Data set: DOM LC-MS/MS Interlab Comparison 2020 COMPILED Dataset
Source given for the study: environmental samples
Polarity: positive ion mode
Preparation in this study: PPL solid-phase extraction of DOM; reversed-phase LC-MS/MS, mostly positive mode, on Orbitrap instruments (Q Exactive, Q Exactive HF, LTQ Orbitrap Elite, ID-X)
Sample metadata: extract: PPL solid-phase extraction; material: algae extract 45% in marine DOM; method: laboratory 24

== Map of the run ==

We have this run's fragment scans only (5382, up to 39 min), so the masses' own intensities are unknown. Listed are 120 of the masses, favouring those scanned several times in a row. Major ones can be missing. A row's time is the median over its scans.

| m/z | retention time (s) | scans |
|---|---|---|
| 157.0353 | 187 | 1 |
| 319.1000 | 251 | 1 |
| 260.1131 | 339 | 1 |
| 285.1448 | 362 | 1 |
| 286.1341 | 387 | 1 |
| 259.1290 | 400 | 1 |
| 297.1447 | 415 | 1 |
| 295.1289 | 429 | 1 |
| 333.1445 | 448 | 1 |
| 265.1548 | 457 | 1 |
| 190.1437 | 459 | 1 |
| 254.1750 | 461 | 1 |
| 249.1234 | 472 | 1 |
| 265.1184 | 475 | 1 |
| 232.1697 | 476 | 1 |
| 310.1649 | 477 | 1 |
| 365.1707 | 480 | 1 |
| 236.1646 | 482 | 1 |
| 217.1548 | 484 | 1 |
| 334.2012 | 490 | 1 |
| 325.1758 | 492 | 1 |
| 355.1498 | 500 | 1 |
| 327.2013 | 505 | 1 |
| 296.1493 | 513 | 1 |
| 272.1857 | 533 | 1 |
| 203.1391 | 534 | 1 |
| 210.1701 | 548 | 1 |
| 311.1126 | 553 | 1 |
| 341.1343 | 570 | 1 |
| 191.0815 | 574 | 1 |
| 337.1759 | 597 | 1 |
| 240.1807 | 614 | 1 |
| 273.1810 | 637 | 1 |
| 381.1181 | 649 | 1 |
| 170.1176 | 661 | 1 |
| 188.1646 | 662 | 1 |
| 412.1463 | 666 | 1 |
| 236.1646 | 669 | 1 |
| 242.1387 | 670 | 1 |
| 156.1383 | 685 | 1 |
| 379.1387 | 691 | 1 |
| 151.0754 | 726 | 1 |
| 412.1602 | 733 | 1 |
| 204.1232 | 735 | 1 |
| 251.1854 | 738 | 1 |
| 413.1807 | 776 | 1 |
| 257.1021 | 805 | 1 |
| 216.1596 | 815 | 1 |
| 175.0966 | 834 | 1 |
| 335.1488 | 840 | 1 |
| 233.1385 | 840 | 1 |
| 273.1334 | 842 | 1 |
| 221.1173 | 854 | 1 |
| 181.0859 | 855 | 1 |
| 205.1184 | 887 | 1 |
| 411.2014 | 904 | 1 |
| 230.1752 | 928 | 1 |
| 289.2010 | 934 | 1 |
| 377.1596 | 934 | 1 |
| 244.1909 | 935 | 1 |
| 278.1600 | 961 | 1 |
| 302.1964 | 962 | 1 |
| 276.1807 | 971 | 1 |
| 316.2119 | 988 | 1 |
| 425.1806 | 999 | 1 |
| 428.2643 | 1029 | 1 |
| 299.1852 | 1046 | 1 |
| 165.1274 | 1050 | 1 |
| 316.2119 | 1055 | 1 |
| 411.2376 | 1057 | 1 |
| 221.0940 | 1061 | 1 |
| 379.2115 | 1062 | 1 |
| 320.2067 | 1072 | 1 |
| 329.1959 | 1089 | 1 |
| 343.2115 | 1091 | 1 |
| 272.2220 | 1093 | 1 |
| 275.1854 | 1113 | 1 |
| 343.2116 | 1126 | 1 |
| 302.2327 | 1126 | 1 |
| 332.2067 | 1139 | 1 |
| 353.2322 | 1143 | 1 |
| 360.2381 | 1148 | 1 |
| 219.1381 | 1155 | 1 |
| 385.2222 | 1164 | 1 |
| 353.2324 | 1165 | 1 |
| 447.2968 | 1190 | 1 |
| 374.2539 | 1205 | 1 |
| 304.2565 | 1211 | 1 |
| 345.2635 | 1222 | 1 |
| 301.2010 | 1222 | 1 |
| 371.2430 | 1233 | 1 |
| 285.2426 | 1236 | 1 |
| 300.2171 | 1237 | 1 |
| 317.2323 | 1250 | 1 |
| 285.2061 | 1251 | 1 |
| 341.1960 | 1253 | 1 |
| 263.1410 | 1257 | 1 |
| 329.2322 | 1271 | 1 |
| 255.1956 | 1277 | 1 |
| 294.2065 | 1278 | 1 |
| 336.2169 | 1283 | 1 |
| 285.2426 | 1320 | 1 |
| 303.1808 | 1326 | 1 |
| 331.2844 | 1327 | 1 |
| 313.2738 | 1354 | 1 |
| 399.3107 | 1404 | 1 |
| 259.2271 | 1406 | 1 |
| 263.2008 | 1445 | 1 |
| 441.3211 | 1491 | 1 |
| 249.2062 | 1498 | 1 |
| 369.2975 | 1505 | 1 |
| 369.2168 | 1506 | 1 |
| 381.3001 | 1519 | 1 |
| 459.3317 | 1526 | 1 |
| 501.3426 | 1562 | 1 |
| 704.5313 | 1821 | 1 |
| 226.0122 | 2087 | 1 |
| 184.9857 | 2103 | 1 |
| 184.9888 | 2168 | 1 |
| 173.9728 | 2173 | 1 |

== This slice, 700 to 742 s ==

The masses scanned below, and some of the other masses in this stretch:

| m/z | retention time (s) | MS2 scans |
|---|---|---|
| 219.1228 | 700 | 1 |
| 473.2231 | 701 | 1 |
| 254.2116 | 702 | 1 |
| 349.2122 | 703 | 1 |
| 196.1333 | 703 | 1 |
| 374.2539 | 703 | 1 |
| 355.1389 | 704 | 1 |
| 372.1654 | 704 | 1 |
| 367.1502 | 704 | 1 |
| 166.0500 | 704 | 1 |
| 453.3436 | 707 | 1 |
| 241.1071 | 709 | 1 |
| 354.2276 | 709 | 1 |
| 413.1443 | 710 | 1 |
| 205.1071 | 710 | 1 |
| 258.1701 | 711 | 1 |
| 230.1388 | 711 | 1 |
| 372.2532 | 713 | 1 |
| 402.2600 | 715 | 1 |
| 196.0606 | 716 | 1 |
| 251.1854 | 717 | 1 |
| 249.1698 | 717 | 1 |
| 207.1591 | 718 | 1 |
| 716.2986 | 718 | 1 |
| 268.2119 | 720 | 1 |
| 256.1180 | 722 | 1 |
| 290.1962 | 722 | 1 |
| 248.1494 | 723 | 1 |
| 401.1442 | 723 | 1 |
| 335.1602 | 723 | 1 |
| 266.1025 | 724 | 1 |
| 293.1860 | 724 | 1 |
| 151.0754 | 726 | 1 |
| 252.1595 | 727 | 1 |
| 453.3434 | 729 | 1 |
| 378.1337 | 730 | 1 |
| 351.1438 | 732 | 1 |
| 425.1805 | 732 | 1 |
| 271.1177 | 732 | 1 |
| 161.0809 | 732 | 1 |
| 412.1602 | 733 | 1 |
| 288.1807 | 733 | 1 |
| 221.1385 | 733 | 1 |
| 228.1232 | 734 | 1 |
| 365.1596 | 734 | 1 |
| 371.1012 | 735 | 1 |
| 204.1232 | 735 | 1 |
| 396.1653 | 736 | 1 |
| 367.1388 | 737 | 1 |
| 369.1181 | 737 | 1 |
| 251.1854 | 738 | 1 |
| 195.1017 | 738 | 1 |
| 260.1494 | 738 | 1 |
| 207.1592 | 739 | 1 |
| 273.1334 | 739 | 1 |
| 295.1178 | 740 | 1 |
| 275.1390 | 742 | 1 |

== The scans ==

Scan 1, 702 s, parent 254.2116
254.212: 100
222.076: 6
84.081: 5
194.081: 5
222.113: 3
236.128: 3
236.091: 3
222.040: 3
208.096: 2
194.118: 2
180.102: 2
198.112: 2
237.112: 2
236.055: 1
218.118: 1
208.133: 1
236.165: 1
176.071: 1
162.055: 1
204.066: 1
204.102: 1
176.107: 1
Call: Best ion formula, uncertain: C15H28NO2+. This spectrum alone may not be enough to confirm it.

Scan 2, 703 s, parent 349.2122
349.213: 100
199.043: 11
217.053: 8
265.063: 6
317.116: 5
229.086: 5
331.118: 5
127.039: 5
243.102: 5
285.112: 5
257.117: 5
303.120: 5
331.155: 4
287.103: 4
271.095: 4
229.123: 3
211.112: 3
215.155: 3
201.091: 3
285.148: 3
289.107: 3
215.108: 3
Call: Best ion formula, uncertain: C19H29N2O4+. This spectrum alone may not be enough to confirm it.

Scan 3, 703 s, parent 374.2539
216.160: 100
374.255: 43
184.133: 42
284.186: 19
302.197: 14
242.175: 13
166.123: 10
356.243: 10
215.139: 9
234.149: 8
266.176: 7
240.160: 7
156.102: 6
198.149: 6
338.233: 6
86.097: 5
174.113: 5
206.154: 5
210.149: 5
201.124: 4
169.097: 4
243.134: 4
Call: Likely formula C19H35NO6 ([M+H]+, ion C19H36NO6+).
Peak formulas, by exact mass:
  m/z 86.097 C5H12N+
  m/z 156.102 C8H14NO2+
  m/z 166.123 C10H16NO+
  m/z 174.113 C8H16NO3+
  m/z 184.133 C10H18NO2+
  m/z 198.149 C11H20NO2+
  m/z 210.149 C12H20NO2+
  m/z 216.160 C11H22NO3+
  m/z 240.160 C13H22NO3+
  m/z 242.175 C13H24NO3+
  m/z 284.186 C15H26NO4+
  m/z 302.197 C15H28NO5+
  m/z 338.233 C19H32NO4+
  m/z 356.243 C19H34NO5+
  m/z 374.255 C19H36NO6+ precursor

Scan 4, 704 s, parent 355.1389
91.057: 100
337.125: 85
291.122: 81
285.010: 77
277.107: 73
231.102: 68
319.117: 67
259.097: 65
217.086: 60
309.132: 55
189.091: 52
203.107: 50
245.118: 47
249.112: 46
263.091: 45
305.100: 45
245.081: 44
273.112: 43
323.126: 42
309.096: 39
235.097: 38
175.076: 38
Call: Likely formula C17H22O8 ([M+H]+, ion C17H23O8+).
Peak formulas, by exact mass:
  m/z 175.076 C11H11O2+
  m/z 189.091 C12H13O2+
  m/z 203.107 C13H15O2+
  m/z 217.086 C13H13O3+
  m/z 231.102 C14H15O3+
  m/z 235.097 C13H15O4+
  m/z 245.081 C14H13O4+
  m/z 245.118 C15H17O3+
  m/z 249.112 C14H17O4+
  m/z 259.097 C15H15O4+
  m/z 263.091 C14H15O5+
  m/z 273.112 C16H17O4+
  m/z 277.107 C15H17O5+
  m/z 291.122 C16H19O5+
  m/z 309.096 C15H17O7+
  m/z 319.117 C17H19O6+

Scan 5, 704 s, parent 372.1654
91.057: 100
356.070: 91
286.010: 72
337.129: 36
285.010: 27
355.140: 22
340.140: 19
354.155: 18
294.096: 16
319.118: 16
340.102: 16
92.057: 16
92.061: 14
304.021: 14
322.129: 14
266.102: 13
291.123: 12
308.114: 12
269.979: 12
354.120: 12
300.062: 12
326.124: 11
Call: Best ion formula, uncertain: C17H26NO8+. This ion alone may not settle the call.

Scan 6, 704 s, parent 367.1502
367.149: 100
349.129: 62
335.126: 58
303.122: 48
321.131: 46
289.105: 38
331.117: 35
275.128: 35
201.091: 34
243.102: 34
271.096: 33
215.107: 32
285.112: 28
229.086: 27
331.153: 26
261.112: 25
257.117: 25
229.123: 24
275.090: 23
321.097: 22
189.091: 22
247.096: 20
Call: Best ion formula, uncertain: C17H23N2O7+. This spectrum alone may not be enough to confirm it.
Peak formulas, by exact mass:
  m/z 189.091 C12H13O2+
  m/z 201.091 C13H13O2+
  m/z 215.107 C14H15O2+
  m/z 229.086 C14H13O3+
  m/z 229.123 C15H17O2+
  m/z 243.102 C15H15O3+
  m/z 247.096 C14H15O4+
  m/z 257.117 C16H17O3+
  m/z 261.112 C15H17O4+
  m/z 271.096 C16H15O4+
  m/z 275.128 C16H19O4+
  m/z 321.097 C16H17O7+
  m/z 367.149 C17H23N2O7+ precursor

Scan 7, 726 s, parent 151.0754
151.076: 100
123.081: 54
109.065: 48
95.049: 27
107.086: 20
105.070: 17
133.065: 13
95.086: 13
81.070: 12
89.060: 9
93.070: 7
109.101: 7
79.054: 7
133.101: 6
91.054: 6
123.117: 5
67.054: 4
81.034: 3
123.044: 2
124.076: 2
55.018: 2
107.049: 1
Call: Composition C9H11O2+; not identified further.
Peak formulas, by exact mass:
  m/z 67.054 C5H7+
  m/z 79.054 C6H7+
  m/z 81.034 C5H5O+
  m/z 81.070 C6H9+
  m/z 91.054 C7H7+
  m/z 93.070 C7H9+
  m/z 95.049 C6H7O+
  m/z 95.086 C7H11+
  m/z 105.070 C8H9+
  m/z 107.086 C8H11+
  m/z 109.065 C7H9O+
  m/z 123.081 C8H11O+
  m/z 133.065 C9H9O+
  m/z 151.076 C9H11O2+ precursor

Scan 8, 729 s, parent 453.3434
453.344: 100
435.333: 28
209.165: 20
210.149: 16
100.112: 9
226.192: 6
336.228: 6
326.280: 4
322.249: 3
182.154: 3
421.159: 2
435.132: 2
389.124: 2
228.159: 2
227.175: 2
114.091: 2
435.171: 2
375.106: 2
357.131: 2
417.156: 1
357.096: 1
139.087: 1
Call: Composition C24H45N4O4+; not identified further. Class: Lactams.
Peak formulas, by exact mass:
  m/z 100.112 C6H14N+
  m/z 114.091 C6H12NO+
  m/z 139.087 C7H11N2O+
  m/z 182.154 C11H20NO+
  m/z 209.165 C12H21N2O+
  m/z 210.149 C12H20NO2+
  m/z 226.192 C12H24N3O+
  m/z 227.175 C12H23N2O2+
  m/z 228.159 C12H22NO3+
  m/z 322.249 C18H32N3O2+
  m/z 326.280 C18H36N3O2+
  m/z 336.228 C18H30N3O3+
  m/z 435.333 C24H43N4O3+
  m/z 453.344 C24H45N4O4+ precursor

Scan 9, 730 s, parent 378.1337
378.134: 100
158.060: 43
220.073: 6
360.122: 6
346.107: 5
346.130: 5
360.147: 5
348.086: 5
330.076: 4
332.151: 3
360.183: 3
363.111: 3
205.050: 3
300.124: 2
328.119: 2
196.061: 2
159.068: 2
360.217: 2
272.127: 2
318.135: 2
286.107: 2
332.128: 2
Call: Composition C22H20NO5+; not identified further.
Peak formulas, by exact mass:
  m/z 158.060 C10H8NO+
  m/z 196.061 C9H10NO4+
  m/z 205.050 C11H9O4+
  m/z 220.073 C12H12O4+•
  m/z 328.119 C18H18NO5+
  m/z 330.076 C20H12NO4+
  m/z 346.107 C21H16NO4+
  m/z 348.086 C20H14NO5+
  m/z 378.134 C22H20NO5+ precursor

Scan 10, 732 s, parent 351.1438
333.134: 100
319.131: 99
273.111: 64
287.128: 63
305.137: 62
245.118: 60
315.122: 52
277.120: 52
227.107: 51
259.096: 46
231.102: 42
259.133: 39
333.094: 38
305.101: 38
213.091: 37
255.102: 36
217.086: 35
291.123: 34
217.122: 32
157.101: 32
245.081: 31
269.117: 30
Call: Likely formula C18H22O7 ([M+H]+, ion C18H23O7+).
Peak formulas, by exact mass:
  m/z 157.101 C12H13+
  m/z 213.091 C14H13O2+
  m/z 217.086 C13H13O3+
  m/z 217.122 C14H17O2+
  m/z 227.107 C15H15O2+
  m/z 231.102 C14H15O3+
  m/z 245.081 C14H13O4+
  m/z 245.118 C15H17O3+
  m/z 255.102 C16H15O3+
  m/z 259.096 C15H15O4+
  m/z 259.133 C16H19O3+
  m/z 269.117 C17H17O3+
  m/z 287.128 C17H19O4+
  m/z 291.123 C16H19O5+
  m/z 305.101 C16H17O6+
  m/z 315.122 C18H19O5+
  m/z 333.134 C18H21O6+

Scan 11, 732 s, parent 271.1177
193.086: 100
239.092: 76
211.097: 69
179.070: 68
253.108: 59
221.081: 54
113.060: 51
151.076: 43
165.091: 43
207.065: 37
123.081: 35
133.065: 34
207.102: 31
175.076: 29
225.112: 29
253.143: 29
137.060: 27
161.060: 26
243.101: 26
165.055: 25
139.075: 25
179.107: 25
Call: Composition C13H19O6+; not identified further.
Peak formulas, by exact mass:
  m/z 113.060 C6H9O2+
  m/z 123.081 C8H11O+
  m/z 133.065 C9H9O+
  m/z 137.060 C8H9O2+
  m/z 139.075 C8H11O2+
  m/z 151.076 C9H11O2+
  m/z 161.060 C10H9O2+
  m/z 165.055 C9H9O3+
  m/z 165.091 C10H13O2+
  m/z 175.076 C11H11O2+
  m/z 179.070 C10H11O3+
  m/z 179.107 C11H15O2+
  m/z 193.086 C11H13O3+
  m/z 207.065 C11H11O4+
  m/z 207.102 C12H15O3+
  m/z 211.097 C11H15O4+
  m/z 221.081 C12H13O4+
  m/z 225.112 C12H17O4+
  m/z 239.092 C12H15O5+

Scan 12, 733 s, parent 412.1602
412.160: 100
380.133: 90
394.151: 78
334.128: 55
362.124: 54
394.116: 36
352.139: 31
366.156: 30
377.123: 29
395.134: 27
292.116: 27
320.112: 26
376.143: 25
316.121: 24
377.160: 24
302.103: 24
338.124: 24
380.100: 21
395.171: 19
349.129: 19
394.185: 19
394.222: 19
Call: Composition C19H26NO9+; not identified further.
Peak formulas, by exact mass:
  m/z 302.103 C16H16NO5+
  m/z 334.128 C17H20NO6+
  m/z 338.124 C16H20NO7+
  m/z 349.129 C18H21O7+
  m/z 352.139 C17H22NO7+
  m/z 362.124 C18H20NO7+
  m/z 366.156 C18H24NO7+
  m/z 377.123 C19H21O8+
  m/z 394.151 C19H24NO8+
  m/z 395.134 C19H23O9+
  m/z 412.160 C19H26NO9+ precursor

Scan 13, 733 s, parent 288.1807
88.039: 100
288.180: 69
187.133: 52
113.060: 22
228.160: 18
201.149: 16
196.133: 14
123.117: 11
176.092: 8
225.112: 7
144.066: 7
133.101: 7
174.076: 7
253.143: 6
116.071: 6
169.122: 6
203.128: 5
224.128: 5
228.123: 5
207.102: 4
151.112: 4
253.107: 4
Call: Composition C14H26NO5+; not identified further.
Peak formulas, by exact mass:
  m/z 88.039 C3H6NO2+
  m/z 113.060 C6H9O2+
  m/z 116.071 C5H10NO2+
  m/z 123.117 C9H15+
  m/z 133.101 C10H13+
  m/z 144.066 C6H10NO3+
  m/z 151.112 C10H15O+
  m/z 169.122 C10H17O2+
  m/z 174.076 C7H12NO4+
  m/z 176.092 C7H14NO4+
  m/z 187.133 C10H19O3+
  m/z 196.133 C11H18NO2+
  m/z 201.149 C11H21O3+
  m/z 203.128 C10H19O4+
  m/z 207.102 C12H15O3+
  m/z 224.128 C12H18NO3+
  m/z 225.112 C12H17O4+
  m/z 228.123 C11H18NO4+
  m/z 228.160 C12H22NO3+
  m/z 253.143 C14H21O4+
  m/z 288.180 C14H26NO5+ precursor

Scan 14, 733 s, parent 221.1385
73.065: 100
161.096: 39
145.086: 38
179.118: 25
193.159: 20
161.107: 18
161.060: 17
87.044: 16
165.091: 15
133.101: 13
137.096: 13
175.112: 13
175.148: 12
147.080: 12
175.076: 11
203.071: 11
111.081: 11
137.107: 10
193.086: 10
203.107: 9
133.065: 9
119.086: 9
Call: Likely formula C10H20O5 ([M+H]+, ion C10H21O5+).

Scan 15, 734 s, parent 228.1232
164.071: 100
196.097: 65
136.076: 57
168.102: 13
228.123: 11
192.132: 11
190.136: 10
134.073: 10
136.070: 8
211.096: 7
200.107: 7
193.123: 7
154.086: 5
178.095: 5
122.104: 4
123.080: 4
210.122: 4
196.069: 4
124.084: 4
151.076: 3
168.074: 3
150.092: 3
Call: Composition C11H18NO4+; not identified further.
Peak formulas, by exact mass:
  m/z 123.080 C8H11O+
  m/z 136.076 C8H10NO+
  m/z 154.086 C8H12NO2+
  m/z 164.071 C9H10NO2+
  m/z 168.102 C9H14NO2+
  m/z 196.097 C10H14NO3+
  m/z 211.096 C11H15O4+
  m/z 228.123 C11H18NO4+ precursor

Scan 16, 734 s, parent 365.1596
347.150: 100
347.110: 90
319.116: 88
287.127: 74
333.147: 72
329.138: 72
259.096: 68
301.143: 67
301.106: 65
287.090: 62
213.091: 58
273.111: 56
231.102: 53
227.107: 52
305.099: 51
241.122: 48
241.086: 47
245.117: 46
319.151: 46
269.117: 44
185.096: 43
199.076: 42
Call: Likely formula C19H24O7 ([M+H]+, ion C19H25O7+).
Peak formulas, by exact mass:
  m/z 185.096 C13H13O+
  m/z 199.076 C13H11O2+
  m/z 213.091 C14H13O2+
  m/z 227.107 C15H15O2+
  m/z 231.102 C14H15O3+
  m/z 241.122 C16H17O2+
  m/z 245.117 C15H17O3+
  m/z 259.096 C15H15O4+
  m/z 269.117 C17H17O3+
  m/z 301.143 C18H21O4+
  m/z 347.150 C19H23O6+

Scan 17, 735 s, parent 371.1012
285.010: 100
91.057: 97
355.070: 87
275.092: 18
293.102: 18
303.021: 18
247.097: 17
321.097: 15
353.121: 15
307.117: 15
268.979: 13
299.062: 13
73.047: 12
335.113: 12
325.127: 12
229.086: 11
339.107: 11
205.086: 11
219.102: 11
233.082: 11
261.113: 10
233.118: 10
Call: Likely siloxane background ion.

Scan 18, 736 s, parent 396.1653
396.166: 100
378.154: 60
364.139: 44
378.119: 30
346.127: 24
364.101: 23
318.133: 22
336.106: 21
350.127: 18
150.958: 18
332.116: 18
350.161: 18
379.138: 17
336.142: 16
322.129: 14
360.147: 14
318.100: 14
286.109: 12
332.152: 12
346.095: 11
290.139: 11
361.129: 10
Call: Best ion formula, uncertain: C19H26NO8+.

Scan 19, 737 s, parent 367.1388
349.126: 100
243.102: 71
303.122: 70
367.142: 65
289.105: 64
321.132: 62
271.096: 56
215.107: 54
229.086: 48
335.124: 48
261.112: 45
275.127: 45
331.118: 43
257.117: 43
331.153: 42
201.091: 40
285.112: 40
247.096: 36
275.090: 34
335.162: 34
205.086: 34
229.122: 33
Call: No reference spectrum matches. Formula: undetermined. Precursor loses 2 H2O to 331.118, CH2O2 to 321.132, C6H10O5 to 205.086.

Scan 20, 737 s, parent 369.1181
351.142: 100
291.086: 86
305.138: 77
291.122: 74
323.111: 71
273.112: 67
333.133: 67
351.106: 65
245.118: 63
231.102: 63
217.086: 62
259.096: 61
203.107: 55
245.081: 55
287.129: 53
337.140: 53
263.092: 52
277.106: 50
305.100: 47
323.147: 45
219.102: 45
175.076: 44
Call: Likely formula C17H20O9 ([M+H]+, ion C17H21O9+).
Peak formulas, by exact mass:
  m/z 175.076 C11H11O2+
  m/z 203.107 C13H15O2+
  m/z 217.086 C13H13O3+
  m/z 219.102 C13H15O3+
  m/z 231.102 C14H15O3+
  m/z 245.081 C14H13O4+
  m/z 245.118 C15H17O3+
  m/z 259.096 C15H15O4+
  m/z 263.092 C14H15O5+
  m/z 273.112 C16H17O4+
  m/z 291.086 C15H15O6+
  m/z 291.122 C16H19O5+

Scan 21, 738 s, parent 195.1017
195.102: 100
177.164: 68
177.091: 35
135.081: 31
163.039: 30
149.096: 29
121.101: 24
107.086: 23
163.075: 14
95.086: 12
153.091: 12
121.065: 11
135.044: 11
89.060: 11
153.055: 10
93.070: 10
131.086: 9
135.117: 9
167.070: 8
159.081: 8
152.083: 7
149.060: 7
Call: Composition C11H15O3+; not identified further.
Peak formulas, by exact mass:
  m/z 93.070 C7H9+
  m/z 95.086 C7H11+
  m/z 107.086 C8H11+
  m/z 121.065 C8H9O+
  m/z 121.101 C9H13+
  m/z 131.086 C10H11+
  m/z 135.044 C8H7O2+
  m/z 135.081 C9H11O+
  m/z 149.060 C9H9O2+
  m/z 149.096 C10H13O+
  m/z 152.083 C9H12O2+•
  m/z 153.055 C8H9O3+
  m/z 153.091 C9H13O2+
  m/z 159.081 C11H11O+
  m/z 163.075 C10H11O2+
  m/z 167.070 C9H11O3+
  m/z 177.091 C11H13O2+
  m/z 195.102 C11H15O3+ precursor

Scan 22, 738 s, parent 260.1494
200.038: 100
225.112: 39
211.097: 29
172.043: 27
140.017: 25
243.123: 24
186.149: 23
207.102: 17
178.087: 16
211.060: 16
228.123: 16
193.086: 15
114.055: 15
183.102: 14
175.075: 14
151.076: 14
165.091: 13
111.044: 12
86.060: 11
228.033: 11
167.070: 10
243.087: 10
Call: Best ion formula, uncertain: C12H22NO5+.
Peak formulas, by exact mass:
  m/z 111.044 C6H7O2+
  m/z 151.076 C9H11O2+
  m/z 165.091 C10H13O2+
  m/z 167.070 C9H11O3+
  m/z 175.075 C11H11O2+
  m/z 178.087 C10H12NO2+
  m/z 183.102 C10H15O3+
  m/z 186.149 C10H20NO2+
  m/z 193.086 C11H13O3+
  m/z 207.102 C12H15O3+
  m/z 211.097 C11H15O4+
  m/z 225.112 C12H17O4+
  m/z 228.123 C11H18NO4+
  m/z 243.123 C12H19O5+

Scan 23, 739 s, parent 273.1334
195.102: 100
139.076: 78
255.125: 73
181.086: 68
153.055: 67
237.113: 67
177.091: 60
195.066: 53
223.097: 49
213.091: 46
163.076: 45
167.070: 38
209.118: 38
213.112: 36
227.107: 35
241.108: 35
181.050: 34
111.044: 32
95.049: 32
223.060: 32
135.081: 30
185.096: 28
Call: Likely formula C13H20O6 ([M+H]+, ion C13H21O6+).
Peak formulas, by exact mass:
  m/z 95.049 C6H7O+
  m/z 111.044 C6H7O2+
  m/z 135.081 C9H11O+
  m/z 139.076 C8H11O2+
  m/z 153.055 C8H9O3+
  m/z 163.076 C10H11O2+
  m/z 167.070 C9H11O3+
  m/z 177.091 C11H13O2+
  m/z 181.086 C10H13O3+
  m/z 195.066 C10H11O4+
  m/z 195.102 C11H15O3+
  m/z 209.118 C12H17O3+
  m/z 213.112 C11H17O4+
  m/z 223.097 C12H15O4+
  m/z 237.113 C13H17O4+
  m/z 241.108 C12H17O5+

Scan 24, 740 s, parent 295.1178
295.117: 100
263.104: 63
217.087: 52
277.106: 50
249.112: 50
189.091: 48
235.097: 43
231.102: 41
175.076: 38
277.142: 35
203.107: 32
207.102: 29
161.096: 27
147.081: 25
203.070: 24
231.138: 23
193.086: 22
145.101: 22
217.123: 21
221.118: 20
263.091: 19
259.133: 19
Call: Likely formula C15H18O6 ([M+H]+, ion C15H19O6+).
Peak formulas, by exact mass:
  m/z 145.101 C11H13+
  m/z 147.081 C10H11O+
  m/z 161.096 C11H13O+
  m/z 175.076 C11H11O2+
  m/z 189.091 C12H13O2+
  m/z 193.086 C11H13O3+
  m/z 203.070 C12H11O3+
  m/z 203.107 C13H15O2+
  m/z 207.102 C12H15O3+
  m/z 217.087 C13H13O3+
  m/z 217.123 C14H17O2+
  m/z 221.118 C13H17O3+
  m/z 231.102 C14H15O3+
  m/z 235.097 C13H15O4+
  m/z 249.112 C14H17O4+
  m/z 263.091 C14H15O5+
  m/z 295.117 C15H19O6+ precursor

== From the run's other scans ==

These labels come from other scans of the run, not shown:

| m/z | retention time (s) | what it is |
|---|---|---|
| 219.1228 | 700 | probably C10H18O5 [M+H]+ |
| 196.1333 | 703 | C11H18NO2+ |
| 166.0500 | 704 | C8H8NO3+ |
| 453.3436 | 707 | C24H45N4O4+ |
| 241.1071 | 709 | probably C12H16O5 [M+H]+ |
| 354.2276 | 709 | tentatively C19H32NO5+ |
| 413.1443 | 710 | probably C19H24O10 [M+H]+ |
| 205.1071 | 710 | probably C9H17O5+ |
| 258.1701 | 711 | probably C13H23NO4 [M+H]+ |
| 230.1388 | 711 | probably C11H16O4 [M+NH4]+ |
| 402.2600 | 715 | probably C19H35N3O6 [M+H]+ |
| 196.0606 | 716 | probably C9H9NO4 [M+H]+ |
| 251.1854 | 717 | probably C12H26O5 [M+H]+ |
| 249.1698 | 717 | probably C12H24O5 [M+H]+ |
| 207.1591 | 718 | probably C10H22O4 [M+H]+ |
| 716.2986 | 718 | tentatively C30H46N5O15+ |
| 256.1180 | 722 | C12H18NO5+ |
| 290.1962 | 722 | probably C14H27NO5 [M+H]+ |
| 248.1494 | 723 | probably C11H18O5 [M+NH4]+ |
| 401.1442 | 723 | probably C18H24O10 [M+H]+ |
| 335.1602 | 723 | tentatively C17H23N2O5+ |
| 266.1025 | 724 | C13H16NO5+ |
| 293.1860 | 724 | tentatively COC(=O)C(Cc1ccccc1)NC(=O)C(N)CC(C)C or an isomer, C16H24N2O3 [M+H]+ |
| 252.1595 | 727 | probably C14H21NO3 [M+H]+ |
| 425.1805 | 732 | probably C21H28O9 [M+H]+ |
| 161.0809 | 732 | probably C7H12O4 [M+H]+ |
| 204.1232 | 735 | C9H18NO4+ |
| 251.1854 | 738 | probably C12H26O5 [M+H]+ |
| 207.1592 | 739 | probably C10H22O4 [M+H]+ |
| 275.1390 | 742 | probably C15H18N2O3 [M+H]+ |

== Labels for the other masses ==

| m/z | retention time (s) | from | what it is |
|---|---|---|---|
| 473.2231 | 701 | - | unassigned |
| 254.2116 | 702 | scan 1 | tentatively C15H28NO2+ |
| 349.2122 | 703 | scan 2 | tentatively C19H29N2O4+ |
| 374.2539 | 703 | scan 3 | probably C19H35NO6 [M+H]+ |
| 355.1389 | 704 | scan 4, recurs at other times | probably C17H22O8 [M+H]+ (perhaps background, or a peak's tail) |
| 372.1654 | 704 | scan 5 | tentatively C17H26NO8+ |
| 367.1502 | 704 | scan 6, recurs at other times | tentatively C17H23N2O7+ (perhaps background, or a peak's tail) |
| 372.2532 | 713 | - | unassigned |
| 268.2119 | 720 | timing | probably [M+NH4]+ of the molecule that gives 251.1854 (C12H26O5) |
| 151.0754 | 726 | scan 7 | C9H11O2+ |
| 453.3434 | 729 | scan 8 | C24H45N4O4+ |
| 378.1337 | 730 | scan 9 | C22H20NO5+ |
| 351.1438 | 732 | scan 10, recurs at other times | probably C18H22O7 [M+H]+ (perhaps background, or a peak's tail) |
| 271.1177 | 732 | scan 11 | C13H19O6+ |
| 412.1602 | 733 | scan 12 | C19H26NO9+ |
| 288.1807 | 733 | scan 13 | C14H26NO5+ |
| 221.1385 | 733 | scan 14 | probably C10H20O5 [M+H]+ |
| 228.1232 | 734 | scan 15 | C11H18NO4+ |
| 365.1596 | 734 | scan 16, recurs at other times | probably C19H24O7 [M+H]+ (perhaps background, or a peak's tail) |
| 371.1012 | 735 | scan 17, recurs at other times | probably a siloxane background ion (perhaps background, or a peak's tail) |
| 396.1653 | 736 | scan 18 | tentatively C19H26NO8+ |
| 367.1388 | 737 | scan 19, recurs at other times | unassigned (perhaps background, or a peak's tail) |
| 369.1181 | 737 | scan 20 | probably C17H20O9 [M+H]+ |
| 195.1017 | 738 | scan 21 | C11H15O3+ |
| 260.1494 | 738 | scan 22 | tentatively C12H22NO5+ |
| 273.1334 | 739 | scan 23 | probably C13H20O6 [M+H]+ |
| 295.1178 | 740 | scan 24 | probably C15H18O6 [M+H]+ |

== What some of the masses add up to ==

- At 717 s, 2 masses probably come from one molecule, C12H26O5: 251.1854 [M+H]+ and 268.2119 [M+NH4]+.